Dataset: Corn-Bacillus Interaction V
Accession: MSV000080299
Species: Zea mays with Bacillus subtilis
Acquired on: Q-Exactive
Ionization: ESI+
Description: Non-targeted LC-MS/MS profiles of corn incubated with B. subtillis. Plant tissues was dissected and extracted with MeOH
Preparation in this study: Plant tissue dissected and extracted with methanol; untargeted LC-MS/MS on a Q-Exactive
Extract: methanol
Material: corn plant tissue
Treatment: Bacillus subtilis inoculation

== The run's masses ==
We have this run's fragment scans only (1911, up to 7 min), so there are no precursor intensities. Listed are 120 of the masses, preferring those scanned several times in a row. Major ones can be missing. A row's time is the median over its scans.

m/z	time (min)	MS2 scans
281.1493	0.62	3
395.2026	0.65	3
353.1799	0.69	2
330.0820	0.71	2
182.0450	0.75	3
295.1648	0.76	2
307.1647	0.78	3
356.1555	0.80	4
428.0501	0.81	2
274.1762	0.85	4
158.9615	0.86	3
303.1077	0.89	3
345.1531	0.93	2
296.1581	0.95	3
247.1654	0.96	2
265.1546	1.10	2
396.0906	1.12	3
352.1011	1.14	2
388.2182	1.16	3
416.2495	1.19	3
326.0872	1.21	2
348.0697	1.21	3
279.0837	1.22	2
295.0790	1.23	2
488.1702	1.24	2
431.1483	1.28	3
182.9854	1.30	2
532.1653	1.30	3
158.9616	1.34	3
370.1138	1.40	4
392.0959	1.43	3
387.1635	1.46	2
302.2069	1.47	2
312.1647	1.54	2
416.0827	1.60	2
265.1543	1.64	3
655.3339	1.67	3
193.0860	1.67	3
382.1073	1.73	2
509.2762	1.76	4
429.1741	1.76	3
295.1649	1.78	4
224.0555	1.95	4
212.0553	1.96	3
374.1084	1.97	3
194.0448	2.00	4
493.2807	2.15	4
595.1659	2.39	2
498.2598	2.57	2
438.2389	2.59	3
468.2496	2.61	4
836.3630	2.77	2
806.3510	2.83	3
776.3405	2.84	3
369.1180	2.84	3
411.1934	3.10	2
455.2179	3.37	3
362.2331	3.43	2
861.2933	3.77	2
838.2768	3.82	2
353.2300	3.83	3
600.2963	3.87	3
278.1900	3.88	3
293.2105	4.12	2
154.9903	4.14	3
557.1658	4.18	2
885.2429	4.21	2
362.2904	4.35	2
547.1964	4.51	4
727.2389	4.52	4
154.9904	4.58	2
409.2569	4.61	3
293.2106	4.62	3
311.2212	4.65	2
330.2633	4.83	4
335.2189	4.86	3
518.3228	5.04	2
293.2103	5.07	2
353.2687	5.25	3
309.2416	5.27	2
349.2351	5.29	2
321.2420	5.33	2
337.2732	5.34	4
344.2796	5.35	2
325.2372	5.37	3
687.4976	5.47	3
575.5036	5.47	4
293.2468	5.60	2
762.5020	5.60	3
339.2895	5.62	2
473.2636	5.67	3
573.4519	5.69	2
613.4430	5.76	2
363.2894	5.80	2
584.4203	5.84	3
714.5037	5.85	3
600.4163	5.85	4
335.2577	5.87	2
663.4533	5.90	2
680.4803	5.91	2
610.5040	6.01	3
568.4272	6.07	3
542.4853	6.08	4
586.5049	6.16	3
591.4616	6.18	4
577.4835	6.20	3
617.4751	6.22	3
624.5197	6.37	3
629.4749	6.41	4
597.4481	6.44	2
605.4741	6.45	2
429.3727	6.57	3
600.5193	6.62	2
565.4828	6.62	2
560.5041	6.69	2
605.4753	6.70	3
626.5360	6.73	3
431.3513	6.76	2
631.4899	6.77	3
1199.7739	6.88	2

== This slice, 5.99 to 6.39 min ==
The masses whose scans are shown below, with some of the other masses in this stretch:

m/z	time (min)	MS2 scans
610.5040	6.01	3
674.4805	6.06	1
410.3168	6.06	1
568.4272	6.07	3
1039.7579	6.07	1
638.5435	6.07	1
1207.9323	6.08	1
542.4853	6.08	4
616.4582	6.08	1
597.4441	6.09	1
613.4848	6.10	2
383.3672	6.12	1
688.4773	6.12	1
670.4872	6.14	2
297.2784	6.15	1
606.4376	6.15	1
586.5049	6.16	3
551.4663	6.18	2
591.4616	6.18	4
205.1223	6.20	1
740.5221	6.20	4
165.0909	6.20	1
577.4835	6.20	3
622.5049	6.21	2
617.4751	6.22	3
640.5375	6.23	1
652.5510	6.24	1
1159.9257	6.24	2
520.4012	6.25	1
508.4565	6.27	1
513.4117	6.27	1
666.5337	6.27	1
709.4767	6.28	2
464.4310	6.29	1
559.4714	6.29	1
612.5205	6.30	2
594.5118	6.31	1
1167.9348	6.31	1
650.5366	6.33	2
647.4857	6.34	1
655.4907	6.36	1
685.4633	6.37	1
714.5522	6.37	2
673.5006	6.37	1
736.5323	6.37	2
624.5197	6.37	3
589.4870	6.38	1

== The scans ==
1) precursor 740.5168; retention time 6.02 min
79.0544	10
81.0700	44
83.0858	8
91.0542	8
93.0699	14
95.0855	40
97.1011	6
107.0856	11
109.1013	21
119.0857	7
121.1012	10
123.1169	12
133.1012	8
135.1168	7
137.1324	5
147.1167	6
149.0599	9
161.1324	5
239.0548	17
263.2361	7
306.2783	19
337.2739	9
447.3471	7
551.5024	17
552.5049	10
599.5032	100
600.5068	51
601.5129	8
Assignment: Ion C41H75NO8P+, likely [M+H]+ of C41H74NO8P; structure open. Likely class: Glycerophospholipids.
Annotated peaks:
m/z 599.5032 C39H67O4+
m/z 551.5024 C35H67O4+
m/z 447.3471 C28H47O4+
m/z 337.2739 C21H37O3+
m/z 306.2783 C20H36NO+
m/z 263.2361 C18H31O+
m/z 161.1324 C12H17+
m/z 149.0599 C9H9O2+
m/z 147.1167 C11H15+
m/z 137.1324 C10H17+
m/z 135.1168 C10H15+
m/z 133.1012 C10H13+
m/z 123.1169 C9H15+
m/z 121.1012 C9H13+
m/z 119.0857 C9H11+
m/z 109.1013 C8H13+
m/z 107.0856 C8H11+
m/z 97.1011 C7H13+
m/z 95.0855 C7H11+
m/z 93.0699 C7H9+
m/z 91.0542 C7H7+
m/z 83.0858 C6H11+
m/z 81.0700 C6H9+
m/z 79.0544 C6H7+

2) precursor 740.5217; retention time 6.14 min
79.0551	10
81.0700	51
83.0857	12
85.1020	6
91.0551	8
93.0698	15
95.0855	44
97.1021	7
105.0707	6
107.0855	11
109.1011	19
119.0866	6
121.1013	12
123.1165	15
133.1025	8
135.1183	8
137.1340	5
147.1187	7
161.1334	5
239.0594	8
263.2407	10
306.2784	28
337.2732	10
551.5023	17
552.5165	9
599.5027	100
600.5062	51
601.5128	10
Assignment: PE 36:4, C41H74NO8P, [M+H]+; phosphatidylethanolamine by its class-specific fragments.
Annotated peaks:
m/z 599.5027 C39H67O4+
m/z 552.5165 C38H66NO+
m/z 551.5023 C35H67O4+
m/z 337.2732 C21H37O3+
m/z 306.2784 C20H36NO+
m/z 161.1334 C12H17+
m/z 123.1165 C9H15+
m/z 121.1013 C9H13+
m/z 119.0866 C9H11+
m/z 109.1011 C8H13+
m/z 107.0855 C8H11+
m/z 105.0707 C8H9+
m/z 97.1021 C7H13+
m/z 95.0855 C7H11+
m/z 93.0698 C7H9+
m/z 91.0551 C7H7+
m/z 85.1020 C6H13+
m/z 83.0857 C6H11+
m/z 81.0700 C6H9+
m/z 79.0551 C6H7+

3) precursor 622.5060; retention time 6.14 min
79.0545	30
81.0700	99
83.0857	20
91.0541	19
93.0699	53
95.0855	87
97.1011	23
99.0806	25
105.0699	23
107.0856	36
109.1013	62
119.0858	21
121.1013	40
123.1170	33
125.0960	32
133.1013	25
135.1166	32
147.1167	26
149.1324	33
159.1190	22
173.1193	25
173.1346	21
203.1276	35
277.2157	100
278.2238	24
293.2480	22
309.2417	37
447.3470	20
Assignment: Tentative composition C37H68NO6+.
Annotated peaks:
m/z 447.3470 C28H47O4+
m/z 309.2417 C19H33O3+
m/z 293.2480 C19H33O2+
m/z 278.2238 C18H30O2+•
m/z 277.2157 C18H29O2+
m/z 203.1276 C10H19O4+
m/z 173.1193 C12H15N+•
m/z 149.1324 C11H17+
m/z 147.1167 C11H15+
m/z 135.1166 C10H15+
m/z 133.1013 C10H13+
m/z 125.0960 C8H13O+
m/z 123.1170 C9H15+
m/z 121.1013 C9H13+
m/z 119.0858 C9H11+
m/z 109.1013 C8H13+
m/z 107.0856 C8H11+
m/z 105.0699 C8H9+
m/z 99.0806 C6H11O+
m/z 97.1011 C7H13+
m/z 95.0855 C7H11+
m/z 93.0699 C7H9+
m/z 91.0541 C7H7+
m/z 83.0857 C6H11+
m/z 81.0700 C6H9+
m/z 79.0545 C6H7+

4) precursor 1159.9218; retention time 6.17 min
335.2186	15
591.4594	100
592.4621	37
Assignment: Tentative composition C68H128NaO12+. Some main peaks are unassigned, so the spectrum may be mixed.

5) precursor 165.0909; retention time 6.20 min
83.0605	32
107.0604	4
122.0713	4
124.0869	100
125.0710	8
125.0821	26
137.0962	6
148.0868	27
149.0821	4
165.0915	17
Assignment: Tentative composition C10H13O2+. A better scan would help confirm this.

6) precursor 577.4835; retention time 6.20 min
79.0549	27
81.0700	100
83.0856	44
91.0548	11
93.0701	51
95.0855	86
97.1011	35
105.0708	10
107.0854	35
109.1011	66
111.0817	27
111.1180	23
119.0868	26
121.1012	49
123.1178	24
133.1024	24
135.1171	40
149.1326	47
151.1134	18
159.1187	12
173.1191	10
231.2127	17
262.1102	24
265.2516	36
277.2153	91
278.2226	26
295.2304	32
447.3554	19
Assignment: Tentative composition C36H65O5+. A better scan would help confirm this.
Annotated peaks:
m/z 278.2226 C18H30O2+•
m/z 277.2153 C18H29O2+
m/z 265.2516 C18H33O+
m/z 149.1326 C11H17+
m/z 135.1171 C10H15+
m/z 123.1178 C9H15+
m/z 121.1012 C9H13+
m/z 111.1180 C8H15+
m/z 109.1011 C8H13+
m/z 107.0854 C8H11+
m/z 105.0708 C8H9+
m/z 97.1011 C7H13+
m/z 95.0855 C7H11+
m/z 93.0701 C7H9+
m/z 91.0548 C7H7+
m/z 83.0856 C6H11+
m/z 81.0700 C6H9+
m/z 79.0549 C6H7+

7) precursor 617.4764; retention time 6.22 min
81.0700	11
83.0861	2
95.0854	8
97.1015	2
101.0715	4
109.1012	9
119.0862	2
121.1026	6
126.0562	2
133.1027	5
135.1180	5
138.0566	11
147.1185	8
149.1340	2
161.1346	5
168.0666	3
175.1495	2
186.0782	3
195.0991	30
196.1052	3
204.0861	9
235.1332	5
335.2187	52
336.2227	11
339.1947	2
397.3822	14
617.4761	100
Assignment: Ion C36H66NaO6+, likely [M+Na]+ of C36H66O6; structure open.
Annotated peaks:
m/z 617.4761 C36H66NaO6+ (precursor)
m/z 335.2187 C18H32NaO4+
m/z 235.1332 C14H19O3+
m/z 195.0991 C9H16NaO3+
m/z 175.1495 C13H19+
m/z 135.1180 C10H15+
m/z 119.0862 C9H11+
m/z 109.1012 C8H13+
m/z 97.1015 C7H13+
m/z 95.0854 C7H11+
m/z 83.0861 C6H11+
m/z 81.0700 C6H9+

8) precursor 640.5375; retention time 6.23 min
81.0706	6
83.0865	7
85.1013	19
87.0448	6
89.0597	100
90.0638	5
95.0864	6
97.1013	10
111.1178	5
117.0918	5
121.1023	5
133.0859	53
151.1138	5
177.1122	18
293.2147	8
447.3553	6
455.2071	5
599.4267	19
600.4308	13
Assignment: Tentatively CCCCCCCCCCCCCCCCCCOCCOCCOCCOCCOCCOCCOCCOCCO or a related isomer (C34H70O9, [M+NH4]+). Likely class: Organooxygen compounds.
Annotated peaks:
m/z 121.1023 C9H13+
m/z 117.0918 C6H13O2+
m/z 111.1178 C8H15+
m/z 97.1013 C7H13+
m/z 95.0864 C7H11+
m/z 87.0448 C4H7O2+
m/z 85.1013 C6H13+
m/z 83.0865 C6H11+
m/z 81.0706 C6H9+

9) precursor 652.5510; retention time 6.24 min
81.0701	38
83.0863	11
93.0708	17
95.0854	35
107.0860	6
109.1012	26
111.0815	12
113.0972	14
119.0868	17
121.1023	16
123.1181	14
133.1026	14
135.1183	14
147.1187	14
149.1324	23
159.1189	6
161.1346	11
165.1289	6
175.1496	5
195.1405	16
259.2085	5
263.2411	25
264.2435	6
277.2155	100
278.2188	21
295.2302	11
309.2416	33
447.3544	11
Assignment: Tentative composition C39H74NO6+. This ion alone may not settle the call.
Annotated peaks:
m/z 309.2416 C19H33O3+
m/z 295.2302 C21H29N+•
m/z 277.2155 C18H29O2+
m/z 149.1324 C11H17+
m/z 121.1023 C9H13+
m/z 113.0972 C7H13O+
m/z 111.0815 C7H11O+
m/z 109.1012 C8H13+
m/z 107.0860 C8H11+
m/z 95.0854 C7H11+
m/z 93.0708 C7H9+
m/z 83.0863 C6H11+
m/z 81.0701 C6H9+

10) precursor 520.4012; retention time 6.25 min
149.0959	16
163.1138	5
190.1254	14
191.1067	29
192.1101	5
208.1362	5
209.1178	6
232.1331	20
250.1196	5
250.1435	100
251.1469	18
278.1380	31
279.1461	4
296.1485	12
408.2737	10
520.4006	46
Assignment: Candidate ion formulas, none certain: C28H58NO5S+ 0.12.

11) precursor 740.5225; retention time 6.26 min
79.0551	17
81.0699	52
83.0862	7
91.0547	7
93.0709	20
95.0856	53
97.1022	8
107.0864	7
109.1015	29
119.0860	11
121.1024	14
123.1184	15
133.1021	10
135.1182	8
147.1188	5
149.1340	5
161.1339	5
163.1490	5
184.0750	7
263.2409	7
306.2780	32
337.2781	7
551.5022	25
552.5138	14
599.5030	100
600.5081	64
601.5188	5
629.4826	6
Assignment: Ion formula C41H75NO8P+; adduct and structure open. Likely class: Glycerophospholipids.
Annotated peaks:
m/z 601.5188 C39H69O4+
m/z 600.5081 C35H71NO4P+
m/z 599.5030 C39H67O4+
m/z 552.5138 C38H66NO+
m/z 551.5022 C35H67O4+
m/z 306.2780 C20H36NO+
m/z 184.0750 C12H10NO+
m/z 163.1490 C12H19+
m/z 133.1021 C10H13+
m/z 119.0860 C9H11+
m/z 109.1015 C8H13+
m/z 107.0864 C8H11+
m/z 97.1022 C7H13+
m/z 95.0856 C7H11+
m/z 93.0709 C7H9+
m/z 91.0547 C7H7+
m/z 83.0862 C6H11+
m/z 81.0699 C6H9+
m/z 79.0551 C6H7+

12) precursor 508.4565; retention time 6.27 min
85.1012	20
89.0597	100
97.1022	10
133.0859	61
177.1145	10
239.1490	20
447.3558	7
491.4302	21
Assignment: Tentatively 2-[2-[2-[2-(2-octadecoxyethoxy)ethoxy]ethoxy]ethoxy]ethanol, CCCCCCCCCCCCCCCCCCOCCOCCOCCOCCOCCO or a related isomer (C28H58O6, [M+NH4]+). Likely class: Organooxygen compounds.
Annotated peaks:
m/z 491.4302 C28H59O6+ (NH3 lost)
m/z 239.1490 C10H23O6+
m/z 97.1022 C7H13+
m/z 85.1012 C6H13+

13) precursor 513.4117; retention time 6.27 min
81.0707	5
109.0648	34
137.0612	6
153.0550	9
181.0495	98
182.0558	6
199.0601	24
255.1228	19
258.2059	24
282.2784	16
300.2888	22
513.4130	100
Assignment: Elutes with scan 12, and the two masses fit one molecule, C28H58O6, as [M+NH4]+ there and [M+Na]+ here. So this ion is probably C28H58NaO6+.

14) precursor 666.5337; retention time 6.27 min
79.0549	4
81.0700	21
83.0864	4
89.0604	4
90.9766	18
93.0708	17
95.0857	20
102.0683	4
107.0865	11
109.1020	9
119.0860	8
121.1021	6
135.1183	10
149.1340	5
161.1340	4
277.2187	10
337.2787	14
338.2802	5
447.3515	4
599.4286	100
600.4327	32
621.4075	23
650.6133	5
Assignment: Fragments with one fitting formula: 121.1021 C9H13+, 119.0860 C9H11+, 109.1020 C8H13+, 107.0865 C8H11+, 95.0857 C7H11+, 93.0708 C7H9+, 81.0700 C6H9+.

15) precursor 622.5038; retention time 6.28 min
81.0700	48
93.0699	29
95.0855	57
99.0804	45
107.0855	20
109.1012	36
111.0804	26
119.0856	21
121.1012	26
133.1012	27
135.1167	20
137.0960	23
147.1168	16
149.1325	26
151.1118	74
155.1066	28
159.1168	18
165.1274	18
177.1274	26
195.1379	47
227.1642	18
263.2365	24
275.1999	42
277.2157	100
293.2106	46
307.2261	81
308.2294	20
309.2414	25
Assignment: Ion C37H68NO6+, likely [M+NH4]+ of C37H64O6; structure open.
Annotated peaks:
m/z 309.2414 C19H33O3+
m/z 307.2261 C19H31O3+
m/z 293.2106 C18H29O3+
m/z 277.2157 C18H29O2+
m/z 275.1999 C18H27O2+
m/z 263.2365 C18H31O+
m/z 227.1642 C13H23O3+
m/z 195.1379 C12H19O2+
m/z 177.1274 C12H17O+
m/z 165.1274 C11H17O+
m/z 159.1168 C12H15+
m/z 155.1066 C9H15O2+
m/z 151.1118 C10H15O+
m/z 149.1325 C11H17+
m/z 147.1168 C11H15+
m/z 137.0960 C9H13O+
m/z 135.1167 C10H15+
m/z 133.1012 C10H13+
m/z 121.1012 C9H13+
m/z 119.0856 C9H11+
m/z 111.0804 C7H11O+
m/z 109.1012 C8H13+
m/z 107.0855 C8H11+
m/z 99.0804 C6H11O+
m/z 95.0855 C7H11+
m/z 93.0699 C7H9+
m/z 81.0700 C6H9+
Chance of each structure for C37H64O6 [M+NH4]+:
0.09 CCCCCC1OC1CC=CCCCCCCCC(=O)OCOC(=O)CCCCCCCC=CCC1OC1CCCCC
0.05 CCCCCC=CCC=CCCCCCCCC(=O)OC(C=CC(O)CCCCC)C(=O)CCCCCCCC(=O)OC (in silico)
0.86 other

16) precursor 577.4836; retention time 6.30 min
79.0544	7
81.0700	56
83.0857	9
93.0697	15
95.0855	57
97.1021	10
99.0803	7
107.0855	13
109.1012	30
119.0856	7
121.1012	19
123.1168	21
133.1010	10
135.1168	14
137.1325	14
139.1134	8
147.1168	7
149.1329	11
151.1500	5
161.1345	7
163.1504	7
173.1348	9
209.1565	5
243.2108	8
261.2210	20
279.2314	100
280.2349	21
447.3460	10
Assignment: Tentative composition C36H65O5+.
Annotated peaks:
m/z 447.3460 C28H47O4+
m/z 279.2314 C18H31O2+
m/z 261.2210 C18H29O+
m/z 243.2108 C18H27+
m/z 149.1329 C11H17+
m/z 147.1168 C11H15+
m/z 137.1325 C10H17+
m/z 135.1168 C10H15+
m/z 133.1010 C10H13+
m/z 123.1168 C9H15+
m/z 121.1012 C9H13+
m/z 119.0856 C9H11+
m/z 109.1012 C8H13+
m/z 107.0855 C8H11+
m/z 99.0803 C6H11O+
m/z 97.1021 C7H13+
m/z 95.0855 C7H11+
m/z 93.0697 C7H9+
m/z 83.0857 C6H11+
m/z 81.0700 C6H9+
m/z 79.0544 C6H7+

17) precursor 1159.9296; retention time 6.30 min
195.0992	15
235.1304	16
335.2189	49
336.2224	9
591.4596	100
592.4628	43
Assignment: Tentative composition C68H128NaO12+. Some main peaks are unassigned, so the spectrum may be mixed.

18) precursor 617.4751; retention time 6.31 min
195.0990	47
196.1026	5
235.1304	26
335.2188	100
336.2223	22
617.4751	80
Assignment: Tentative composition C36H66NaO6+. This ion alone may not settle the call.
Annotated peaks:
m/z 617.4751 C36H66NaO6+ (precursor)
m/z 335.2188 C18H32NaO4+
m/z 235.1304 C12H20NaO3+
m/z 195.0990 C9H16NaO3+

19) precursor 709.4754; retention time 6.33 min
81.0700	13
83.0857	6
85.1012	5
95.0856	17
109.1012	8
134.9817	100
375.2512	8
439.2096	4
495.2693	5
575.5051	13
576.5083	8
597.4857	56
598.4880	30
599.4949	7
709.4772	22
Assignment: Ion C38H71NaO8P+, likely [M+Na]+ of C38H71O8P; structure open. Likely class: Glycerophospholipids.
Annotated peaks:
m/z 709.4772 C38H71NaO8P+ (precursor)
m/z 134.9817 CH5NaO4P+
m/z 109.1012 C8H13+
m/z 95.0856 C7H11+
m/z 85.1012 C6H13+
m/z 83.0857 C6H11+
m/z 81.0700 C6H9+

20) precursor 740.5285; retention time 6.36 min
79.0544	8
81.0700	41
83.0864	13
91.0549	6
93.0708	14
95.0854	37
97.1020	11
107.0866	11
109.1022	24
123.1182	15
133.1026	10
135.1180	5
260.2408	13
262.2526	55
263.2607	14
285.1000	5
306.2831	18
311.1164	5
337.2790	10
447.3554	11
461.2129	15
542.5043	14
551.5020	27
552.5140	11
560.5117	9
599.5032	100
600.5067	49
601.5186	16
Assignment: Tentative composition C41H74NO10+. A better scan would help confirm this.
Annotated peaks:
m/z 601.5186 C39H69O4+
m/z 599.5032 C39H67O4+
m/z 552.5140 C38H66NO+
m/z 551.5020 C35H67O4+
m/z 542.5043 C37H66O2+•
m/z 337.2790 C24H35N+•
m/z 262.2526 C18H32N+
m/z 135.1180 C10H15+
m/z 109.1022 C8H13+
m/z 107.0866 C8H11+
m/z 97.1020 C7H13+
m/z 95.0854 C7H11+
m/z 93.0708 C7H9+
m/z 91.0549 C7H7+
m/z 83.0864 C6H11+
m/z 81.0700 C6H9+
m/z 79.0544 C6H7+

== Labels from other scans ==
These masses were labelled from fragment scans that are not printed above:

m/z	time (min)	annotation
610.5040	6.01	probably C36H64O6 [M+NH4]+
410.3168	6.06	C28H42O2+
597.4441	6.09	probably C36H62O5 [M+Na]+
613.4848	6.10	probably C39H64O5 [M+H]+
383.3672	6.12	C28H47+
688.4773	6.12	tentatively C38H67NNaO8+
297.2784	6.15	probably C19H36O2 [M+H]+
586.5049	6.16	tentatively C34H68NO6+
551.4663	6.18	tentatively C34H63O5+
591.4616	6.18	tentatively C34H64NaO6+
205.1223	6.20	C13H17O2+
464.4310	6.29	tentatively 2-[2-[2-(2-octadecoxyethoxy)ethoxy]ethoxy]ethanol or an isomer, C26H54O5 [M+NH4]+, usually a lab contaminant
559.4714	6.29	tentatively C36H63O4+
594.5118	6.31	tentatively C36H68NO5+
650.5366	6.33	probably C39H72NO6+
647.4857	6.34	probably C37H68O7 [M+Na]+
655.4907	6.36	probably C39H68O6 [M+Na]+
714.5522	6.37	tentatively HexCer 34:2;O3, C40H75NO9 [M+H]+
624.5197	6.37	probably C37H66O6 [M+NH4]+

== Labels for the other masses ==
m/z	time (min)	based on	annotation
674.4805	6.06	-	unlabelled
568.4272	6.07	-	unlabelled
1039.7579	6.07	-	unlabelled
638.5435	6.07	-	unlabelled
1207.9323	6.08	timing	probably [2M+Na]+ of the molecule that gives 610.5040 (C36H64O6)
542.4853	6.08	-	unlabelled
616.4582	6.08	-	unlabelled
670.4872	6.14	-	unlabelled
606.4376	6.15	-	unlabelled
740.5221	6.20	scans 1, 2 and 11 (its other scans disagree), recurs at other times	PE 36:4, C41H74NO8P [M+H]+ (perhaps background, or a peak's tail)
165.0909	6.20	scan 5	tentatively C10H13O2+
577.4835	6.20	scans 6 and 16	tentatively C36H65O5+
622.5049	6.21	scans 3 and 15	probably C37H64O6 [M+NH4]+
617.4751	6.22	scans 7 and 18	probably C36H66O6 [M+Na]+
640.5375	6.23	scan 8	tentatively CCCCCCCCCCCCCCCCCCOCCOCCOCCOCCOCCOCCOCCOCCO or an isomer, C34H70O9 [M+NH4]+, usually a lab contaminant
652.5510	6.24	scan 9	tentatively C39H74NO6+
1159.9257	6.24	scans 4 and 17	tentatively C68H128NaO12+ (the spectrum may be mixed)
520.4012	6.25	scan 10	unlabelled
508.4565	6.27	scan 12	tentatively 2-[2-[2-[2-(2-octadecoxyethoxy)ethoxy]ethoxy]ethoxy]ethanol or an isomer, C28H58O6 [M+NH4]+, usually a lab contaminant
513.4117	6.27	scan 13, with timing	probably [M+Na]+ of the molecule that gives 508.4565 (C28H58O6), usually a lab contaminant
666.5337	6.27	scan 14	unlabelled
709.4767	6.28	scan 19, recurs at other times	probably C38H71O8P [M+Na]+ (perhaps background, or a peak's tail)
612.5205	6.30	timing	probably [M+NH4]+ of the molecule that gives 617.4751 (C36H66O6)
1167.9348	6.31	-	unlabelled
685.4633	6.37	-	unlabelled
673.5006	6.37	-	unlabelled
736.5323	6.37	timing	probably [M+Na]+ of the molecule that gives 714.5522 (tentatively HexCer 34:2;O3)
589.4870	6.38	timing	probably [M+H-H2O]+ of the molecule that gives 624.5197 (C37H66O6)

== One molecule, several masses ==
- At 6.01 min, 2 masses probably come from one molecule, C36H64O6: 610.5040 [M+NH4]+ and 1207.9323 [2M+Na]+.
- At 6.22 min, 2 masses probably come from one molecule, C36H66O6: 617.4751 [M+Na]+ and 612.5205 [M+NH4]+.
- At 6.27 min, 2 masses probably come from one molecule, tentatively 2-[2-[2-[2-(2-octadecoxyethoxy)ethoxy]ethoxy]ethoxy]ethanol or an isomer (C28H58O6), usually a lab contaminant: 508.4565 [M+NH4]+ and 513.4117 [M+Na]+.
- At 6.37 min, 2 masses probably come from one molecule, tentatively HexCer 34:2;O3 (C40H75NO9): 714.5522 [M+H]+ and 736.5323 [M+Na]+.
- At 6.37 min, 2 masses probably come from one molecule, C37H66O6: 624.5197 [M+NH4]+ and 589.4870 [M+H-H2O]+.